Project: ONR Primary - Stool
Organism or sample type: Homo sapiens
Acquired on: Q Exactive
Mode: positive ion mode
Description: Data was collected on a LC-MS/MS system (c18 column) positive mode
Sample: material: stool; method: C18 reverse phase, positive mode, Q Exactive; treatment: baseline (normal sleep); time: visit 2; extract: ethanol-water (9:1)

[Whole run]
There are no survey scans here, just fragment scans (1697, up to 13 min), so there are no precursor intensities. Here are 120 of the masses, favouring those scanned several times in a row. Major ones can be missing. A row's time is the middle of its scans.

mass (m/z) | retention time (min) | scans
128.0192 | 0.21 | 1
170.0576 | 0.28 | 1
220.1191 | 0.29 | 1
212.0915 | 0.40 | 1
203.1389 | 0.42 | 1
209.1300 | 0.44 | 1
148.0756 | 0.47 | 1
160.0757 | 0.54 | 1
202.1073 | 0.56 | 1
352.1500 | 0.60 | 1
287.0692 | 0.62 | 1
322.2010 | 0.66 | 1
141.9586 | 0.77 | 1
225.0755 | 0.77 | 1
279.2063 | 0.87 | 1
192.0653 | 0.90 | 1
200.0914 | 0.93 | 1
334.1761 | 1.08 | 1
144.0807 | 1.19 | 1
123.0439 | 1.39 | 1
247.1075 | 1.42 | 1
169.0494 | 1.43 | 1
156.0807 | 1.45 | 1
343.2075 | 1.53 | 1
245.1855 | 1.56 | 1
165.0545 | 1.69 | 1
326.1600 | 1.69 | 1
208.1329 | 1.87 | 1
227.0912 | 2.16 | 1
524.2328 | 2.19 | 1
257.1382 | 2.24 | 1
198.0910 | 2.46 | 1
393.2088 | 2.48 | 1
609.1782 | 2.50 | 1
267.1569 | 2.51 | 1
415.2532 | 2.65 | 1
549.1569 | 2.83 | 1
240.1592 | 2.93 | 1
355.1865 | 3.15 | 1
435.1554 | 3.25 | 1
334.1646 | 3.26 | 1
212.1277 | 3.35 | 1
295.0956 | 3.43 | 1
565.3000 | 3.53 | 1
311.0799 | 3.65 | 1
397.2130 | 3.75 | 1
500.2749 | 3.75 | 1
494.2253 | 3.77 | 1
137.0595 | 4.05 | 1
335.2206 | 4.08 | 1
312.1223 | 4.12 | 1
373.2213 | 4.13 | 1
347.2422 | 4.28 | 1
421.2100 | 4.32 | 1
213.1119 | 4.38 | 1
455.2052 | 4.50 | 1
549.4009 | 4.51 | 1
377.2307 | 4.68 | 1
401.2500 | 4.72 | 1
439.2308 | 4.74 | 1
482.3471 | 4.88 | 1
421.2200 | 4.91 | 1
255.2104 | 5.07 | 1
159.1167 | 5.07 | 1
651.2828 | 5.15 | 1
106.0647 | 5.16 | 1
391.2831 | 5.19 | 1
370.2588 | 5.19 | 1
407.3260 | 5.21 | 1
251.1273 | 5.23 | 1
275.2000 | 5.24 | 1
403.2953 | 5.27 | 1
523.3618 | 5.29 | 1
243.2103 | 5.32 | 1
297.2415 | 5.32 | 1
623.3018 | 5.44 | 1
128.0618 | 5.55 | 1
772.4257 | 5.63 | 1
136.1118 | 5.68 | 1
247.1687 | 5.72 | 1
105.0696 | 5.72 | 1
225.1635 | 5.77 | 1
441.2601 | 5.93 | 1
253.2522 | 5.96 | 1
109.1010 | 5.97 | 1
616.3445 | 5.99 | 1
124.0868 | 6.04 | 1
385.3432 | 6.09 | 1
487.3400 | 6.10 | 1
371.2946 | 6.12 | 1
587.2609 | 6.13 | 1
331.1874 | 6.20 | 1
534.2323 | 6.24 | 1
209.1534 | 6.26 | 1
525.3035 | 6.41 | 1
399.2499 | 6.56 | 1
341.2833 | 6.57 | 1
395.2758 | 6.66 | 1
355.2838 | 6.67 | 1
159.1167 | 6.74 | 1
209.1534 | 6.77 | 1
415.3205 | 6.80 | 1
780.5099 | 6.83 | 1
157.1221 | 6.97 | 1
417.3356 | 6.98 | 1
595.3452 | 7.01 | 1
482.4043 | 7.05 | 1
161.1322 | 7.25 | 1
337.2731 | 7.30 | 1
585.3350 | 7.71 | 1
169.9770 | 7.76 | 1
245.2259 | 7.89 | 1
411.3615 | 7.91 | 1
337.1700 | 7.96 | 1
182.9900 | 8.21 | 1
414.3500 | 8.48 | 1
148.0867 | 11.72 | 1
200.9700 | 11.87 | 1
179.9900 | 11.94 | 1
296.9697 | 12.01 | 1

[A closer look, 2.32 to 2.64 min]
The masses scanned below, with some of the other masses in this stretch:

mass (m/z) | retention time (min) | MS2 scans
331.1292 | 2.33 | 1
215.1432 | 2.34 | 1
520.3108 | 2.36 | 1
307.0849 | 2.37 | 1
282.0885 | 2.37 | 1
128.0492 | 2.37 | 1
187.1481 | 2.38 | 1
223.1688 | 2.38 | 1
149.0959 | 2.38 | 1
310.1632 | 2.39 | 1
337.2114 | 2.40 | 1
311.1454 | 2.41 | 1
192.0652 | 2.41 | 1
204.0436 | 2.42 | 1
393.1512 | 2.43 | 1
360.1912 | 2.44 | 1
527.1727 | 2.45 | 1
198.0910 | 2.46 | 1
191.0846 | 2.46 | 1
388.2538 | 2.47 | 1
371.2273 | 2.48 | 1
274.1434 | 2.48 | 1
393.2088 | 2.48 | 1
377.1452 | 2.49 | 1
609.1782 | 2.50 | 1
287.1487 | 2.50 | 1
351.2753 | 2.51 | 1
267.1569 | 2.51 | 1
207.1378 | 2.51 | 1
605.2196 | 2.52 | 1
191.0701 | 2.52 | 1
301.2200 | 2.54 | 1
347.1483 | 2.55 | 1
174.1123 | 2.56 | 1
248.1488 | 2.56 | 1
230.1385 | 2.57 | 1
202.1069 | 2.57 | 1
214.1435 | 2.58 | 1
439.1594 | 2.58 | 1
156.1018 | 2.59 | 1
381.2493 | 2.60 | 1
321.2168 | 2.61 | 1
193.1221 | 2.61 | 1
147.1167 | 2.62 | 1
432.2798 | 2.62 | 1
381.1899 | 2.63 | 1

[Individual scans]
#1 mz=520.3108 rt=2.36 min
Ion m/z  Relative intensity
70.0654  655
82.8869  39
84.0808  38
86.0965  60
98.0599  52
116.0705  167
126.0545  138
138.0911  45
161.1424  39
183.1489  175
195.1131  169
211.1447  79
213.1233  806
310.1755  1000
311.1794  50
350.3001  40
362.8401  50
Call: Likely formula C26H41N5O6 ([M+H]+, ion C26H42N5O6+). (p = 0.97). Likely class: Polypeptides.
Candidates for C26H41N5O6 [M+H]+, with the chance of each:
  CCC(C)C(N)C(=O)N1CCCC1C(=O)N1CCCC1C(=O)N1CCCC1C(=O)N1CCCC1C(=O)O (in silico): 0.12
  CC(C)CC(N)C(=O)N1CCCC1C(=O)N1CCCC1C(=O)N1CCCC1C(=O)N1CCCC1C(=O)O (in silico): 0.08
  other: 0.80
Fragment ions:
  310.1755 = C15H24N3O4+
  213.1233 = C10H17N2O3+
  211.1447 = C11H19N2O2+
  195.1131 = C10H15N2O2+
  183.1489 = C10H19N2O+
  138.0911 = C8H12NO+
  126.0545 = C6H8NO2+
  116.0705 = C5H10NO2+
  98.0599 = C5H8NO+
  86.0965 = C5H12N+
  70.0654 = C4H8N+

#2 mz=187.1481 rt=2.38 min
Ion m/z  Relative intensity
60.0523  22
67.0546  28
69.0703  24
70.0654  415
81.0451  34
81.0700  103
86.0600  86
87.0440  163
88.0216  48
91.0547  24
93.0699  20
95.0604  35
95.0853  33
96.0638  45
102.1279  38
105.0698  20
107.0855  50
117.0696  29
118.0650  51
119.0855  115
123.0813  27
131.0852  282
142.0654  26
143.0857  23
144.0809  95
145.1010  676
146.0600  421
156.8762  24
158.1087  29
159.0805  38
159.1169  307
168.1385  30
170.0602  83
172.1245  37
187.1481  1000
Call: Precursor loses C2H4 to 159.1169, C3H6 to 145.1010, C4H8 to 131.0852, C5H8 to 119.0855. Fragments with one fitting formula: 159.1169 C12H15+, 145.1010 C11H13+, 131.0852 C10H11+, 119.0855 C9H11+, 107.0855 C8H11+, 81.0700 C6H9+.

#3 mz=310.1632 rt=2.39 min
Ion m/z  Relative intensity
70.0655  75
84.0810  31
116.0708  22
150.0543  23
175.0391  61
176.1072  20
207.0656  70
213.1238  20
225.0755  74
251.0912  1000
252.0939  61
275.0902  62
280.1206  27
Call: [M]+ of C16H24NO5: Sinapine, COc1cc(C=CC(=O)OCC[N+](C)(C)C)cc(OC)c1O. (p = 0.90). Likely class: Cinnamic acids and derivatives.
Candidates for C16H24NO5 [M]+, with the chance of each:
  Sinapine, COc1cc(C=CC(=O)OCC[N+](C)(C)C)cc(OC)c1O: 0.90
  other: 0.10
Fragment ions:
  251.0912 = C13H15O5+ (piece *CCOC(=O)C=Cc1cc(OC)c(O)c(OC)c1)
  225.0755 = C11H13O5+ (piece *OC(=O)C=Cc1cc(OC)c(O)c(OC)c1)
  207.0656 = C11H11O4+ (piece *C(=O)C=Cc1cc(OC)c(O)c(OC)c1)
  70.0655 = C4H8N+

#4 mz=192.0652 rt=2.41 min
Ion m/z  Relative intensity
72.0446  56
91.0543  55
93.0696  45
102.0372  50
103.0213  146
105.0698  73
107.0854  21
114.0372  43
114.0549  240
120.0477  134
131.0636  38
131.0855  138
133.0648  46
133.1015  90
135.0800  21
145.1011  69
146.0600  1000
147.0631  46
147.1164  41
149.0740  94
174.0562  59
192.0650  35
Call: Likely formula C10H9NO3 ([M+H]+, ion C10H10NO3+). (p = 0.93).
Fragment ions:
  192.0650 = precursor
  146.0600 = C9H8NO+
  133.0648 = C9H9O+
  105.0698 = C8H9+
  93.0696 = C7H9+
  91.0543 = C7H7+
  72.0446 = C3H6NO+

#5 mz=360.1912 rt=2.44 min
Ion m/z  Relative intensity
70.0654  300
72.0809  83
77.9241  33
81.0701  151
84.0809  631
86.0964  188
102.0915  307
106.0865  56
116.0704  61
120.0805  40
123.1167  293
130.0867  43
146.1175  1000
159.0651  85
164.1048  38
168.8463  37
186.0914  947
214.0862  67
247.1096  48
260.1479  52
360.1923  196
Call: Tentative composition C19H26N3O4+. (p = 0.55).
Fragment ions:
  360.1923 = precursor
  214.0862 = C13H12NO2+
  186.0914 = C12H12NO+
  159.0651 = C7H11O4+
  146.1175 = C7H16NO2+
  130.0867 = C6H12NO2+
  123.1167 = C9H15+
  116.0704 = C5H10NO2+
  106.0865 = C4H12NO2+
  102.0915 = C5H12NO+
  86.0964 = C5H12N+
  84.0809 = C5H10N+
  81.0701 = C6H9+
  72.0809 = C4H10N+
  70.0654 = C4H8N+

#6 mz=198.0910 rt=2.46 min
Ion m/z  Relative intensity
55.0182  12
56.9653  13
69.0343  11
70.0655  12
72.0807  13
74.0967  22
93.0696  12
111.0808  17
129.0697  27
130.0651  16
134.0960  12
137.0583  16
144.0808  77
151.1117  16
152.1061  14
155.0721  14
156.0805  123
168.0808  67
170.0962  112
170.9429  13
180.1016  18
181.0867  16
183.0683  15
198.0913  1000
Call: Composition C13H12NO+; not identified further. (p = 0.98).
Fragment ions:
  198.0913 = precursor
  183.0683 = C12H9NO+•
  170.0962 = C12H12N+
  168.0808 = C12H10N+
  156.0805 = C11H10N+
  155.0721 = C11H9N+•
  144.0808 = C10H10N+
  130.0651 = C9H8N+
  129.0697 = C10H9+
  93.0696 = C7H9+
  69.0343 = C4H5O+
  55.0182 = C3H3O+

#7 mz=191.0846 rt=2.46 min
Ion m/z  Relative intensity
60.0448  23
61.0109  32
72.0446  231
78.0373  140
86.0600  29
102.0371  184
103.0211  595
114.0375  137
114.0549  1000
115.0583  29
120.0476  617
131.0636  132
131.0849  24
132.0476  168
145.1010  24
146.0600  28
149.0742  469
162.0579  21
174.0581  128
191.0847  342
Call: Likely formula C7H14N2O2S ([M+H]+, ion C7H15N2O2S+). (p = 0.90). Likely class: Carboxylic acids and derivatives.
Candidates for C7H14N2O2S [M+H]+, with the chance of each:
  S-[2-(3-aminopropanoylamino)ethyl] ethanethioate, CC(=O)SCCNC(=O)CCN: 0.38
  CC(=O)NCCC(=O)SCCN (in silico): 0.04
  other: 0.58
Fragment ions:
  191.0847 = precursor
  174.0581 = C7H12NO2S+
  149.0742 = C5H13N2OS+
  132.0476 = C5H10NOS+
  131.0636 = C5H11N2S+
  120.0476 = C4H10NOS+
  114.0549 = C5H8NO2+
  114.0375 = C5H8NS+
  103.0211 = C4H7OS+
  102.0371 = C4H8NS+
  78.0373 = C2H8NS+
  72.0446 = C3H6NO+

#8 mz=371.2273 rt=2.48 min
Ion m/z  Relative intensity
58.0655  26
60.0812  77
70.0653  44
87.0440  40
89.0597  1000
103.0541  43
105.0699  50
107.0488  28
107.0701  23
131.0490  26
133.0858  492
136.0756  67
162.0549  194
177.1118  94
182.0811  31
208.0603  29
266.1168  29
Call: [M+H]+ of C16H34O9, probably Octaethylene glycol, OCCOCCOCCOCCOCCOCCOCCOCCO. (p = 0.89). Likely class: Organooxygen compounds.
Candidates for C16H34O9 [M+H]+, with the chance of each:
  Octaethylene glycol, OCCOCCOCCOCCOCCOCCOCCOCCO: 0.89
  other: 0.11
Fragment ions:
  177.1118 = C8H17O4+ (piece *CCOCCOCCOCCO)
  133.0858 = C6H13O3+ (piece *CCOCCOCCO)
  105.0699 = C8H9+
  103.0541 = C8H7+
  89.0597 = C4H9O2+ (piece *CCOCCO)

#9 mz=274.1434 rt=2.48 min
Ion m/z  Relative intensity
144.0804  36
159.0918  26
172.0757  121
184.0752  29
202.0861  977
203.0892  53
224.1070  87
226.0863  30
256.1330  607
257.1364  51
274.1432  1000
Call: Likely formula C16H19NO3 ([M+H]+, ion C16H20NO3+). (p = 0.83). Likely class: Quinolines and derivatives.
Candidates, with the chance of each:
  Edulinine, COc1c(CC(O)C(C)(C)O)c(=O)n(C)c2ccccc12 as [M+H-H2O]+: 0.08
  Orijanone, COc1c(CC(=O)C(C)C)c(=O)n(C)c2ccccc12 as [M+H]+: 0.07
  COc1c2c(nc3c(C)cccc13)OC(C(C)(C)O)C2 as [M+H]+ (in silico): 0.04
  COc1c(CC2OC2(C)C)c(=O)n(C)c2ccccc12 as [M+H]+: 0.04
  other: 0.77
Fragment ions:
  274.1432 = precursor
  256.1330 = C16H18NO2+
  224.1070 = C15H14NO+
  202.0861 = C12H12NO2+
  172.0757 = C11H10NO+

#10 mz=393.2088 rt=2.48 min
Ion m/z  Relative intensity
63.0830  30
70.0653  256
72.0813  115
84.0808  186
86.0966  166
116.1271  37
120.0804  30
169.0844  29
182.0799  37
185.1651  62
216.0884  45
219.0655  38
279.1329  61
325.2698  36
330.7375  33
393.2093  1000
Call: Appears at about the same time as scan 8, and the two masses fit one molecule, C16H34O9, as [M+H]+ there and [M+Na]+ here. Without that clue: Fragments with one fitting formula: 120.0804 C8H10N+, 86.0966 C5H12N+, 84.0808 C5H10N+, 72.0813 C4H10N+, 70.0653 C4H8N+. Commonly read as 86.0966 (leucine or isoleucine immonium), 84.0808 (lysine or pipecolate immonium), 70.0653 (proline immonium), though other structures fit.

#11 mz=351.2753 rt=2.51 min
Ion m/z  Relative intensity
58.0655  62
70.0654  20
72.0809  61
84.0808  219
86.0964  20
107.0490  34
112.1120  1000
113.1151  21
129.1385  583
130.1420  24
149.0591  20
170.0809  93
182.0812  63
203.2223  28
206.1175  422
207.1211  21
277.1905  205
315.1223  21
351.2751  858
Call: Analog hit: FA 8:2;O amide of spermine | [M+H-H2O]+ | delta +27.9949 | +CO. Ion formula C19H35N4O2+. The link is tentative.
Fragment ions:
  351.2751 = precursor
  277.1905 = C16H25N2O2+
  206.1175 = C12H16NO2+
  149.0591 = C9H9O2+
  129.1385 = C7H17N2+
  112.1120 = C7H14N+
  84.0808 = C5H10N+
  72.0809 = C4H10N+
  58.0655 = C3H8N+

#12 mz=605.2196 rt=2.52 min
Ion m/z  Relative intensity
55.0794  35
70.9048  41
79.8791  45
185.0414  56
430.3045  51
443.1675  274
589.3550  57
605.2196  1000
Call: Composition C28H38NaO13+; not identified further. (p = 0.93).
Candidates for C28H38O13 [M+Na]+, with the chance of each:
  Tortoside B (Manglieside E), COc1cc(C2OCC(Cc3cc(OC)c(OC4OC(CO)C(O)C(O)C4O)c(OC)c3)C2CO)cc(OC)c1O: 0.43
  COc1cc(C2c3cc(OC)c(OC)c(O)c3CC(CO)C2CO)cc(OC)c1OC1OC(CO)C(O)C(O)C1O: 0.08
  COC(=O)C12C(C)=CCCC1C1(C)CC(C3=CC(OC)OC3=O)OC(=O)C1CC2OC1OC(CO)C(O)C(O)C1O: 0.05
  COc1cc(C2OCC(Cc3ccc(OC)c(OC4OC(CO)C(O)C(O)C4O)c3OC)C2CO)cc(OC)c1O: 0.04
  other: 0.40
Fragment ions:
  605.2196 = precursor
  443.1675 = C22H28NaO8+
  185.0414 = C6H10NaO5+

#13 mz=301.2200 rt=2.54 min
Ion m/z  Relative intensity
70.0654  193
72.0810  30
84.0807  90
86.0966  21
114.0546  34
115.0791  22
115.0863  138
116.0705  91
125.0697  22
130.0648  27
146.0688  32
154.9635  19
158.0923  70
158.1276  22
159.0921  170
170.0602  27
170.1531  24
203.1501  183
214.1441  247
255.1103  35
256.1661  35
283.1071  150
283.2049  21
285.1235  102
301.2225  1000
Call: Fragments with one fitting formula: 86.0966 C5H12N+, 84.0807 C5H10N+, 72.0810 C4H10N+, 70.0654 C4H8N+. Commonly read as 84.0807 (lysine or pipecolate immonium), 70.0654 (proline immonium), though other structures fit.

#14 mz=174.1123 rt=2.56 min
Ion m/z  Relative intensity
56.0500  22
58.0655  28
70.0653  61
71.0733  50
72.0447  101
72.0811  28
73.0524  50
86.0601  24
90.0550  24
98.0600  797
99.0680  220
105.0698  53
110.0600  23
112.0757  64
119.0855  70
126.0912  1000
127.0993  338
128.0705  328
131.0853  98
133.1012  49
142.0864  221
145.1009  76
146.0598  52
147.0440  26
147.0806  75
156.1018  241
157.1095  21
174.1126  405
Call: Tentative composition C8H16NO3+. (p = 0.87).
Fragment ions:
  174.1126 = precursor
  156.1018 = C8H14NO2+
  142.0864 = C7H12NO2+
  128.0705 = C6H10NO2+
  126.0912 = C7H12NO+
  112.0757 = C6H10NO+
  98.0600 = C5H8NO+
  72.0447 = C3H6NO+
  70.0653 = C4H8N+

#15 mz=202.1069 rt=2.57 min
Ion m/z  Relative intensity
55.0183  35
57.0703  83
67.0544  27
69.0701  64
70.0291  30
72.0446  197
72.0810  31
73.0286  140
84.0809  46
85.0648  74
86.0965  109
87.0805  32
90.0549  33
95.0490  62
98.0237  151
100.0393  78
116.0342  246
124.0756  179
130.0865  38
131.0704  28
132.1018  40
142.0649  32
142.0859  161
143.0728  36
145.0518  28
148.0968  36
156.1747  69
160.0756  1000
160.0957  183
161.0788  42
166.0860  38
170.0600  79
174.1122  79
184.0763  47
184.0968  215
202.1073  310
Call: Tentative composition C9H16NO4+. This ion alone may not settle the call. (p = 0.88).
Fragment ions:
  202.1073 = precursor
  184.0968 = C9H14NO3+
  174.1122 = C8H16NO3+
  142.0859 = C7H12NO2+
  132.1018 = C6H14NO2+
  124.0756 = C7H10NO+
  116.0342 = C4H6NO3+
  100.0393 = C4H6NO2+
  98.0237 = C4H4NO2+
  95.0490 = C6H7O+
  86.0965 = C5H12N+
  85.0648 = C5H9O+
  84.0809 = C5H10N+
  73.0286 = C3H5O2+
  72.0446 = C3H6NO+
  69.0701 = C5H9+
  57.0703 = C4H9+

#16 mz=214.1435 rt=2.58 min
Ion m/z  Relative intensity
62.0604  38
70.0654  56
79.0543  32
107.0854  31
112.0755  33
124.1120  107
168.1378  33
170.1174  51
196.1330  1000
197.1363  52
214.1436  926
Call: Composition C11H20NO3+; not identified further. (p = 0.99).
Fragment ions:
  214.1436 = precursor
  196.1330 = C11H18NO2+
  170.1174 = C9H16NO2+
  124.1120 = C8H14N+
  70.0654 = C4H8N+

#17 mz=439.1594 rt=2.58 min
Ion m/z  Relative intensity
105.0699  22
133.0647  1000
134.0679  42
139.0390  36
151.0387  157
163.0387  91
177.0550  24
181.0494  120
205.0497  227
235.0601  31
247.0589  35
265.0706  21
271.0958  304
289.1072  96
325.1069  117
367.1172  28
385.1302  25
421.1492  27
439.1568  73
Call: Likely formula C21H26O10 ([M+H]+, ion C21H27O10+). (p = 0.89).
Candidates for C21H26O10 [M+H]+, with the chance of each:
  OCC1OC(c2c(O)cc(O)c(CC(O)Cc3cccc(O)c3)c2O)C(O)C(O)C1O (in silico): 0.15
  other: 0.85
Fragment ions:
  439.1568 = precursor
  325.1069 = C19H17O5+
  289.1072 = C16H17O5+
  271.0958 = C16H15O4+
  205.0497 = C11H9O4+
  181.0494 = C9H9O4+
  163.0387 = C9H7O3+
  151.0387 = C8H7O3+
  133.0647 = C9H9O+

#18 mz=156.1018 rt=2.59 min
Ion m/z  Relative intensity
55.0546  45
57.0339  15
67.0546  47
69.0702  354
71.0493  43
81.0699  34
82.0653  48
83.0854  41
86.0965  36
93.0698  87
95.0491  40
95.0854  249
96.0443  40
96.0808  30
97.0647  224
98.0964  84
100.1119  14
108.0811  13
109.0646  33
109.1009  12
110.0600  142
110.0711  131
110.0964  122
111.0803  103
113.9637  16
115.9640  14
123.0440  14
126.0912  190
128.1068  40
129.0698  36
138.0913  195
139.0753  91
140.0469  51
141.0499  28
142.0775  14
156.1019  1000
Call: Composition C8H14NO2+; not identified further. (p = 0.99).
Fragment ions:
  156.1019 = precursor
  139.0753 = C8H11O2+
  138.0913 = C8H12NO+
  128.1068 = C7H14NO+
  126.0912 = C7H12NO+
  111.0803 = C7H11O+
  110.0964 = C7H12N+
  110.0600 = C6H8NO+
  109.0646 = C7H9O+
  98.0964 = C6H12N+
  97.0647 = C6H9O+
  96.0808 = C6H10N+
  96.0443 = C5H6NO+
  95.0854 = C7H11+
  95.0491 = C6H7O+
  93.0698 = C7H9+
  86.0965 = C5H12N+
  83.0854 = C6H11+
  82.0653 = C5H8N+
  81.0699 = C6H9+
  71.0493 = C4H7O+
  69.0702 = C5H9+
  67.0546 = C5H7+
  57.0339 = C3H5O+
  55.0546 = C4H7+

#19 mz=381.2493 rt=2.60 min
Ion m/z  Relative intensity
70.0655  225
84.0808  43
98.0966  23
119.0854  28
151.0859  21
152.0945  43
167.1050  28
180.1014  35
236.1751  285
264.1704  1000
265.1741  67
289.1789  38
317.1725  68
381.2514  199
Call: Ranked ion formulas (unconfirmed): C19H33N4O4+ 0.52. Top candidate: [M+H]+ of C19H32N4O4. Assuming C19H33N4O4+: assigned product ions: 264.1704 C14H22N3O2+, 236.1751 C13H22N3O+, 84.0808 C5H10N+, 70.0655 C4H8N+.

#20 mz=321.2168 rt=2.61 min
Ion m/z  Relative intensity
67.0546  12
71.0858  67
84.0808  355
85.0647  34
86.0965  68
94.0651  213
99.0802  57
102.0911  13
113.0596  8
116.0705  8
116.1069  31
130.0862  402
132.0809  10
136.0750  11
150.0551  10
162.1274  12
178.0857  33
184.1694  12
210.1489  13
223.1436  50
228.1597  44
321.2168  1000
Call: Composition C18H29N2O3+; not identified further. (p = 1.00). Likely class: Carboxylic acids and derivatives.
Fragment ions:
  321.2168 = precursor
  228.1597 = C12H22NO3+
  223.1436 = C12H19N2O2+
  178.0857 = C10H12NO2+
  130.0862 = C6H12NO2+
  116.1069 = C6H14NO+
  99.0802 = C6H11O+
  94.0651 = C6H8N+
  86.0965 = C5H12N+
  85.0647 = C5H9O+
  84.0808 = C5H10N+
  71.0858 = C5H11+

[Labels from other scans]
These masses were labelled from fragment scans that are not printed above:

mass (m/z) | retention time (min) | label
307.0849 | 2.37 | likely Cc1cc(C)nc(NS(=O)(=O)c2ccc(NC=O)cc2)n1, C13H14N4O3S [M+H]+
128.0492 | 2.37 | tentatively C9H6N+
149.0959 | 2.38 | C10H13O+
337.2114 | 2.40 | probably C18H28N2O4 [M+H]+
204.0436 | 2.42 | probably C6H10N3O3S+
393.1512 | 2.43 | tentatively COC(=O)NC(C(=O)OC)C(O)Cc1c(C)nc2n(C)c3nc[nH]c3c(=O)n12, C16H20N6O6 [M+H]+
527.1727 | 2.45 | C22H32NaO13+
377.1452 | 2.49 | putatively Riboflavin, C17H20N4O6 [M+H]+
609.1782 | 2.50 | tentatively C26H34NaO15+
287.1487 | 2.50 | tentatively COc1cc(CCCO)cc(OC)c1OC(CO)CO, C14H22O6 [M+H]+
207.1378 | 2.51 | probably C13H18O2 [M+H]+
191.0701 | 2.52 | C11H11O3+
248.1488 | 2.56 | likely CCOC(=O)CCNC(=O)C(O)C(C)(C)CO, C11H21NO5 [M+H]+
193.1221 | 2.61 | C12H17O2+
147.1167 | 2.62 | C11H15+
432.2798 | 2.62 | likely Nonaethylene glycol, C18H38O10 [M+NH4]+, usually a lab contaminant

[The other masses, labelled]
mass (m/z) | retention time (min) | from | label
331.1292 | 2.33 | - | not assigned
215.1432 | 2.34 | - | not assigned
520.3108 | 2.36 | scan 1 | probably C26H41N5O6 [M+H]+
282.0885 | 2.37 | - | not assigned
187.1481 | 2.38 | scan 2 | not assigned
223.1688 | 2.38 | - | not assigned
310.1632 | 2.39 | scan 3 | Sinapine, C16H24NO5 [M]+
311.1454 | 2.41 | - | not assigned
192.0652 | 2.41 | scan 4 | probably C10H9NO3 [M+H]+
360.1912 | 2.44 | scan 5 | tentatively C19H26N3O4+
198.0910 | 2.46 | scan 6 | C13H12NO+
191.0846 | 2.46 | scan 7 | probably C7H14N2O2S [M+H]+
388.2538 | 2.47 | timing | probably [M+NH4]+ of the molecule that gives 371.2273 (likely Octaethylene glycol), usually a lab contaminant
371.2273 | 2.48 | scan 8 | likely Octaethylene glycol, C16H34O9 [M+H]+, usually a lab contaminant
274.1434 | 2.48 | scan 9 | probably C16H19NO3 [M+H]+
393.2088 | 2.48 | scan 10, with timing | probably [M+Na]+ of the molecule that gives 371.2273 (likely Octaethylene glycol), usually a lab contaminant
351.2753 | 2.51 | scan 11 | C19H35N4O2+
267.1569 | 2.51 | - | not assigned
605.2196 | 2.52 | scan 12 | C28H38NaO13+
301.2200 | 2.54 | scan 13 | not assigned
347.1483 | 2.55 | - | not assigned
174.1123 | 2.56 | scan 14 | tentatively C8H16NO3+
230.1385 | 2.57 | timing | probably [M+H-H2O]+ of the molecule that gives 248.1488 (likely CCOC(=O)CCNC(=O)C(O)C(C)(C)CO)
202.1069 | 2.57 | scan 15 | tentatively C9H16NO4+
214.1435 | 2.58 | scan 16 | C11H20NO3+
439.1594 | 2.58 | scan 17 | probably C21H26O10 [M+H]+
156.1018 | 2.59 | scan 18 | C8H14NO2+
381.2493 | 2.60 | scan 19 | not assigned
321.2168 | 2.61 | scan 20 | C18H29N2O3+
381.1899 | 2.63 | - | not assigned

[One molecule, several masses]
- At 2.48 min, 3 masses probably come from one molecule, likely Octaethylene glycol (C16H34O9), usually a lab contaminant: 371.2273 [M+H]+, 393.2088 [M+Na]+ and 388.2538 [M+NH4]+.
- At 2.56 min, 2 masses probably come from one molecule, likely CCOC(=O)CCNC(=O)C(O)C(C)(C)CO (C11H21NO5): 248.1488 [M+H]+ and 230.1385 [M+H-H2O]+.